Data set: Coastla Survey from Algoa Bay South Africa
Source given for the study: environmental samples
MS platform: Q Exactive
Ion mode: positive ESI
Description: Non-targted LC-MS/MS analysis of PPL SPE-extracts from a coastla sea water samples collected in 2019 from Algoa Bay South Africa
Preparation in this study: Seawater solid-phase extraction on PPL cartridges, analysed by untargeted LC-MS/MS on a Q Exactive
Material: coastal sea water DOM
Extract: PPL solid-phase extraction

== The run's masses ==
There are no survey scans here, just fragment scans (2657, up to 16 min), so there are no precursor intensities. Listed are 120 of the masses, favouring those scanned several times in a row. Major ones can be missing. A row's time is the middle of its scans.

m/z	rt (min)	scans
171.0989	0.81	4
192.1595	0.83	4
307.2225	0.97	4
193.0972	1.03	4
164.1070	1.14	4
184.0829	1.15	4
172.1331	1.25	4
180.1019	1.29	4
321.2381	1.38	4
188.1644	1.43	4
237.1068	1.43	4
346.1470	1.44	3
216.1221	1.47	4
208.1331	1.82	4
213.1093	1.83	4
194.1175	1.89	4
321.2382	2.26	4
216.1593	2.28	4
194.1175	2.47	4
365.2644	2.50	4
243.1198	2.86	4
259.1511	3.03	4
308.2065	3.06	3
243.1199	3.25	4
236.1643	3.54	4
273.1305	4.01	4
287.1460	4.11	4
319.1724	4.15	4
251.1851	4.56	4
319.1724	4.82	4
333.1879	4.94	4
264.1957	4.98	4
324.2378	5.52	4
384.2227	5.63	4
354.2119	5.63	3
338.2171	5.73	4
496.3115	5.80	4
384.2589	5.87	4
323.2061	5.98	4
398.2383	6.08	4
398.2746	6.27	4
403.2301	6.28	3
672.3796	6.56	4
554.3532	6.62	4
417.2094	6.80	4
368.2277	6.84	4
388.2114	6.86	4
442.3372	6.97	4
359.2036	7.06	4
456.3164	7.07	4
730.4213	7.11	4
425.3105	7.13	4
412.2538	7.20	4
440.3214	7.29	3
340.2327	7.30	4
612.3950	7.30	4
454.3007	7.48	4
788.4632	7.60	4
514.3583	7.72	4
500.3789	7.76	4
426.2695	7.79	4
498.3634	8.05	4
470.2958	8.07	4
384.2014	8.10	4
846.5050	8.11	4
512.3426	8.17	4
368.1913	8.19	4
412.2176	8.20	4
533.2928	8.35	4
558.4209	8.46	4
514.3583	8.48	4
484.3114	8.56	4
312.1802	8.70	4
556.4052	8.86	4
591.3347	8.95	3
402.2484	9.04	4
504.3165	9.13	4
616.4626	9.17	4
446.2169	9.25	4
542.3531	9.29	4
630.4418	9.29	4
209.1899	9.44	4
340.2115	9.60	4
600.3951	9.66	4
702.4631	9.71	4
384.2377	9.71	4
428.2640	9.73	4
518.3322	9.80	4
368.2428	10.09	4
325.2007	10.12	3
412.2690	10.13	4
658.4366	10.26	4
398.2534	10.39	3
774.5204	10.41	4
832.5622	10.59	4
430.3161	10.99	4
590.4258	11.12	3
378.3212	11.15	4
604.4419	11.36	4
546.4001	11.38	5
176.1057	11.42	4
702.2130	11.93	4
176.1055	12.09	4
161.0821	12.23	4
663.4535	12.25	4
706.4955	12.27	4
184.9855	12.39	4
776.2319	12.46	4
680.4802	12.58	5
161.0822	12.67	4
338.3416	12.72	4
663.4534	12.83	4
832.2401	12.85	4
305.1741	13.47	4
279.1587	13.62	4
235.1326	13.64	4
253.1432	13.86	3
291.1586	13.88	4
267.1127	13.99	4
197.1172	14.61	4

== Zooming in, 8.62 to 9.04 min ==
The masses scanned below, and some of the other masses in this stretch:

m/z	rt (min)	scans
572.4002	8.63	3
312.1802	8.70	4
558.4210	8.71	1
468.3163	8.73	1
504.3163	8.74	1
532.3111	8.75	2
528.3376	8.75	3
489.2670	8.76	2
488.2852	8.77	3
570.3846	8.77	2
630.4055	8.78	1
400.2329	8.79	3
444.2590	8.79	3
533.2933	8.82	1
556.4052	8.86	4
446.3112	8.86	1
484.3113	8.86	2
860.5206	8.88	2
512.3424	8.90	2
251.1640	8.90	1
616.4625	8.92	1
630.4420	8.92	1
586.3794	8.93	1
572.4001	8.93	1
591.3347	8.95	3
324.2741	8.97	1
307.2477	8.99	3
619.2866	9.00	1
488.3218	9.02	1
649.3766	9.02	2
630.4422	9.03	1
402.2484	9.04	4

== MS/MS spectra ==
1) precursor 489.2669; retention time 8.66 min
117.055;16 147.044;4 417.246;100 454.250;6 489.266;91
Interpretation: Ion C22H42NaO10+, likely [M+Na]+ of C22H42O10; structure open. This ion alone may not settle the call. Estimated probability 0.83.
Fragment ions:
  117.055 C5H9O3+
  147.044 C9H7O2+
  417.246 C19H38NaO8+ (loss of C3H4O2)
  489.266 C22H42NaO10+ (precursor)

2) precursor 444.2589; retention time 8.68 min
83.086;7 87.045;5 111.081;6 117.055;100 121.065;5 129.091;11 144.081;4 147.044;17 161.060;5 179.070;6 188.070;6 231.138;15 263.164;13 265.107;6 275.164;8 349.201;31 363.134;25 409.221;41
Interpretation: Ion C22H38NO8+, likely [M+NH4]+ of C22H34O8; structure open. Estimated probability 0.86.
Fragment ions:
  83.086 C6H11+
  87.045 C4H7O2+
  111.081 C7H11O+
  117.055 C5H9O3+
  121.065 C8H9O+
  129.091 C7H13O2+
  147.044 C9H7O2+
  161.060 C10H9O2+
  179.070 C10H11O3+
  188.070 C11H10NO2+
  231.138 C15H19O2+
  263.164 C16H23O3+ (loss of C6H15NO5)
  349.201 C20H29O5+

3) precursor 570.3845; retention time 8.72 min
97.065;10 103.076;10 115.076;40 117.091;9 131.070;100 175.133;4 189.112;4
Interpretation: Formula candidates: C27H56NO11+ 0.84. Top candidate: [M+NH4]+ of C27H52O11. Under C27H56NO11+: assigned ions: 189.112 C9H17O4+, 175.133 C9H19O3+, 131.070 C6H11O3+, 117.091 C6H13O2+, 115.076 C6H11O2+, 103.076 C5H11O2+, 97.065 C6H9O+.

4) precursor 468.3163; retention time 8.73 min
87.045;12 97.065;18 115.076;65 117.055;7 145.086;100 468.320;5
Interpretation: Formula candidates: C22H46NO9+ 0.84. Top candidate: [M+NH4]+ of C22H42O9. Under C22H46NO9+: assigned product ions: 145.086 C7H13O3+, 117.055 C5H9O3+, 115.076 C6H11O2+, 97.065 C6H9O+, 87.045 C4H7O2+.

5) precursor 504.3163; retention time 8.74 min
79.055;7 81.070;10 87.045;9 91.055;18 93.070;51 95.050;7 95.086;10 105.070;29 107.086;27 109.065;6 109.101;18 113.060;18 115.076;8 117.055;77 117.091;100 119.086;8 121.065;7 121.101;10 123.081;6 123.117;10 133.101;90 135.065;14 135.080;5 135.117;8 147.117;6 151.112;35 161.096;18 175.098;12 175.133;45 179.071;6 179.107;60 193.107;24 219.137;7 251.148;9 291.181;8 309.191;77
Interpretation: Ion C25H46NO9+, likely [M+NH4]+ of C25H42O9; structure open. Estimated probability 0.79.
Fragment ions:
  79.055 C6H7+
  81.070 C6H9+
  87.045 C4H7O2+
  91.055 C7H7+
  93.070 C7H9+
  95.050 C6H7O+
  95.086 C7H11+
  105.070 C8H9+
  107.086 C8H11+
  109.065 C7H9O+
  109.101 C8H13+
  113.060 C6H9O2+
  115.076 C6H11O2+
  117.055 C5H9O3+
  117.091 C6H13O2+
  119.086 C9H11+
  121.065 C8H9O+
  121.101 C9H13+
  123.081 C8H11O+
  123.117 C9H15+
  133.101 C10H13+
  135.065 C5H11O4+
  135.080 C9H11O+
  135.117 C10H15+
  147.117 C11H15+
  151.112 C10H15O+
  161.096 C11H13O+
  175.133 C9H19O3+
  179.107 C11H15O2+
  193.107 C8H17O5+
  219.137 C14H19O2+
  251.148 C11H23O6+
  291.181 C14H27O6+
  309.191 C14H29O7+ (loss of C11H17NO2)

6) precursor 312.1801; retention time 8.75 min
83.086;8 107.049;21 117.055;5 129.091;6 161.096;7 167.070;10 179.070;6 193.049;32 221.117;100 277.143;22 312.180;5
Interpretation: Ion C16H26NO5+, likely [M+NH4]+ of C16H22O5; structure open. Estimated probability 0.88.
Fragment ions:
  83.086 C6H11+
  107.049 C7H7O+
  117.055 C5H9O3+ (loss of C11H17NO2)
  129.091 C7H13O2+ (loss of C9H13NO3)
  161.096 C11H13O+ (loss of C5H13NO4)
  167.070 C9H11O3+ (loss of C7H15NO2)
  179.070 C10H11O3+ (loss of C6H15NO2)
  221.117 C13H17O3+ (loss of C3H9NO2)
  277.143 C16H21O4+ (loss of H2O + NH3)
  312.180 C16H26NO5+ (precursor)

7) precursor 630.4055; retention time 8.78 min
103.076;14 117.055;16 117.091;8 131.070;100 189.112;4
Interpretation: Tentative composition C29H60NO13+. Estimated probability 0.51.
Fragment ions:
  103.076 C5H11O2+
  117.055 C5H9O3+
  117.091 C6H13O2+
  131.070 C6H11O3+
  189.112 C9H17O4+

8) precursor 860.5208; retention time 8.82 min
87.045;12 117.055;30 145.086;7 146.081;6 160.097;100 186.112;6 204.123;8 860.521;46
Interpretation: Low-mass fragments fit 160.097 C7H14NO3+, 146.081 C6H12NO3+, 145.086 C7H13O3+, 117.055 C5H9O3+.

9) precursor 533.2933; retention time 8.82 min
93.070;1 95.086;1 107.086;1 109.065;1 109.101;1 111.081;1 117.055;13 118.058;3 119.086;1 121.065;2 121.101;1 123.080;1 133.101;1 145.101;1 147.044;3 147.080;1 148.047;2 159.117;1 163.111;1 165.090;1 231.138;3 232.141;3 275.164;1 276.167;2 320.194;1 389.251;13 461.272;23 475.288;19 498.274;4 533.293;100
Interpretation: Ion C24H46NaO11+, likely [M+Na]+ of C24H46O11; structure open. This ion alone may not settle the call. Estimated probability 0.86.
Fragment ions:
  93.070 C7H9+
  95.086 C7H11+
  107.086 C8H11+
  109.065 C7H9O+
  109.101 C8H13+
  111.081 C7H11O+
  117.055 C5H9O3+
  119.086 C9H11+
  121.065 C8H9O+
  121.101 C9H13+
  123.080 C8H11O+
  133.101 C10H13+
  145.101 C11H13+
  147.044 C9H7O2+
  147.080 C10H11O+
  159.117 C12H15+
  163.111 C11H15O+
  165.090 C10H13O2+
  231.138 C15H19O2+
  275.164 C17H23O3+
  389.251 C18H38NaO7+ (loss of C6H8O4)
  461.272 C21H42NaO9+ (loss of C3H4O2)
  475.288 C22H44NaO9+ (loss of C2H2O2)
  533.293 C24H46NaO11+ (precursor)

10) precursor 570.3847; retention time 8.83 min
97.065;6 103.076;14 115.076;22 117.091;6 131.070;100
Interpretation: Formula candidates: C27H56NO11+ 0.84. Top candidate: [M+NH4]+ of C27H52O11. Under C27H56NO11+: fragments: 131.070 C6H11O3+, 117.091 C6H13O2+, 115.076 C6H11O2+, 103.076 C5H11O2+, 97.065 C6H9O+.

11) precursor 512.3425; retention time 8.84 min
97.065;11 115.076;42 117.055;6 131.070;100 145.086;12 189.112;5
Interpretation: Ion C24H50NO10+, likely [M+NH4]+ of C24H46O10; structure open. A better scan would help confirm this. Estimated probability 0.80.
Fragment ions:
  97.065 C6H9O+
  115.076 C6H11O2+
  117.055 C5H9O3+
  131.070 C6H11O3+
  145.086 C7H13O3+
  189.112 C9H17O4+

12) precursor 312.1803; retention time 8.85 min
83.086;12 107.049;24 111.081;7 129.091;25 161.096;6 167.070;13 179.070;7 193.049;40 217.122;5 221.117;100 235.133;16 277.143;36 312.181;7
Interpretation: Ion C16H26NO5+, likely [M+NH4]+ of C16H22O5; structure open. Estimated probability 0.90.
Fragment ions:
  83.086 C6H11+
  107.049 C7H7O+
  111.081 C7H11O+
  129.091 C7H13O2+ (loss of C9H13NO3)
  161.096 C11H13O+ (loss of C5H13NO4)
  167.070 C9H11O3+ (loss of C7H15NO2)
  179.070 C10H11O3+ (loss of C6H15NO2)
  217.122 C14H17O2+
  221.117 C13H17O3+ (loss of C3H9NO2)
  235.133 C14H19O3+ (loss of C2H7NO2)
  277.143 C16H21O4+ (loss of H2O + NH3)
  312.181 C16H26NO5+ (precursor)

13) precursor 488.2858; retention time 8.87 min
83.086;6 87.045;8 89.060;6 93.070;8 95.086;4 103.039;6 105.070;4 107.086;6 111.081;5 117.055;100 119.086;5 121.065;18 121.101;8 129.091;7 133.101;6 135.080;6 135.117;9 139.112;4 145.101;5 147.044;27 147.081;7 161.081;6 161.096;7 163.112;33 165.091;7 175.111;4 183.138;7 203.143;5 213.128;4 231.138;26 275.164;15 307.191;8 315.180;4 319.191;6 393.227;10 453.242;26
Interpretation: Ion C24H42NO9+, likely [M+NH4]+ of C24H38O9; structure open. Estimated probability 0.86.
Fragment ions:
  83.086 C6H11+
  87.045 C4H7O2+
  89.060 C4H9O2+
  93.070 C7H9+
  95.086 C7H11+
  103.039 C4H7O3+
  105.070 C8H9+
  107.086 C8H11+
  111.081 C7H11O+
  117.055 C5H9O3+
  119.086 C9H11+
  121.065 C8H9O+
  121.101 C9H13+
  129.091 C7H13O2+
  133.101 C10H13+
  135.080 C9H11O+
  135.117 C10H15+
  139.112 C9H15O+
  145.101 C11H13+
  147.044 C9H7O2+
  147.081 C10H11O+
  161.081 C7H13O4+
  161.096 C11H13O+
  163.112 C11H15O+
  165.091 C10H13O2+
  175.111 C12H15O+
  183.138 C11H19O2+
  203.143 C14H19O+
  213.128 C15H17O+
  231.138 C15H19O2+
  307.191 C18H27O4+ (loss of C6H15NO5)
  315.180 C16H27O6+ (loss of C8H15NO3)
  393.227 C22H33O6+

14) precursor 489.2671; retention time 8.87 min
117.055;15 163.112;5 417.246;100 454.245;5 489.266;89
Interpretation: Ion C22H42NaO10+, likely [M+Na]+ of C22H42O10; structure open. This ion alone may not settle the call. Estimated probability 0.76.
Fragment ions:
  117.055 C5H9O3+
  163.112 C11H15O+
  417.246 C19H38NaO8+ (loss of C3H4O2)
  489.266 C22H42NaO10+ (precursor)

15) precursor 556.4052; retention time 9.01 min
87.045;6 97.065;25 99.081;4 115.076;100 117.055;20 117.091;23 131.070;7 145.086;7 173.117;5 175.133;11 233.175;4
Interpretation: Ion C27H58NO10+, likely [M+NH4]+ of C27H54O10; structure open. Estimated probability 0.95.
Fragment ions:
  87.045 C4H7O2+
  97.065 C6H9O+
  99.081 C6H11O+
  115.076 C6H11O2+
  117.055 C5H9O3+
  117.091 C6H13O2+
  131.070 C6H11O3+
  145.086 C7H13O3+
  173.117 C9H17O3+
  175.133 C9H19O3+
  233.175 C12H25O4+

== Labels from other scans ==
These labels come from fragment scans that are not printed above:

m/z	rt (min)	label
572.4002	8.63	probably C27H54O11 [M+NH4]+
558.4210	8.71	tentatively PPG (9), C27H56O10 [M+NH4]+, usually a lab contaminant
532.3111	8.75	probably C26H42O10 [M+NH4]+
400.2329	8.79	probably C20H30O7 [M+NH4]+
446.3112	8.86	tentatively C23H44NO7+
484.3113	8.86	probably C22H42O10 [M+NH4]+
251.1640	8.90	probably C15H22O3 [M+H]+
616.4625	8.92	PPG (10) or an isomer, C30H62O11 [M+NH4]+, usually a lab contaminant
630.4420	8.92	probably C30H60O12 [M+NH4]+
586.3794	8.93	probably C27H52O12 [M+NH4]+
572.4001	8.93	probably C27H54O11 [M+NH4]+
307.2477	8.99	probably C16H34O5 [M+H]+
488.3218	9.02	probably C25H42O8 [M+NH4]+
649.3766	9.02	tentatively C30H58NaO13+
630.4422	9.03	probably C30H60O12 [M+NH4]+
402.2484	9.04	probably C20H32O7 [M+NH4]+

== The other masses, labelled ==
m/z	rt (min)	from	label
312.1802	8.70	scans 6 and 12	probably C16H22O5 [M+NH4]+
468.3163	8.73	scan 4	unknown
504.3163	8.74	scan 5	probably C25H42O9 [M+NH4]+
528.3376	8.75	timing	probably [M+NH4]+ of the molecule that gives 533.2933 (C24H46O11)
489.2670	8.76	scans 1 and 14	probably C22H42O10 [M+Na]+
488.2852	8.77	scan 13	probably C24H38O9 [M+NH4]+
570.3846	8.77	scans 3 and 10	unknown
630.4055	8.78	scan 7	tentatively C29H60NO13+
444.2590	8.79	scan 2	probably C22H34O8 [M+NH4]+
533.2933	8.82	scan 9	probably C24H46O11 [M+Na]+
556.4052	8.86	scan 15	probably C27H54O10 [M+NH4]+
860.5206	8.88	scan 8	unknown
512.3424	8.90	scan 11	probably C24H46O10 [M+NH4]+
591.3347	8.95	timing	probably [M+Na]+ of the molecule that gives 586.3794 (C27H52O12)
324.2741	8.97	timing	probably [M+NH4]+ of the molecule that gives 307.2477 (C16H34O5)
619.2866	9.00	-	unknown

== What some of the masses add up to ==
- At 8.82 min, 2 masses probably come from one molecule, C24H46O11: 533.2933 [M+Na]+ and 528.3376 [M+NH4]+.
- At 8.93 min, 2 masses probably come from one molecule, C27H52O12: 586.3794 [M+NH4]+ and 591.3347 [M+Na]+.
- At 8.99 min, 2 masses probably come from one molecule, C16H34O5: 307.2477 [M+H]+ and 324.2741 [M+NH4]+.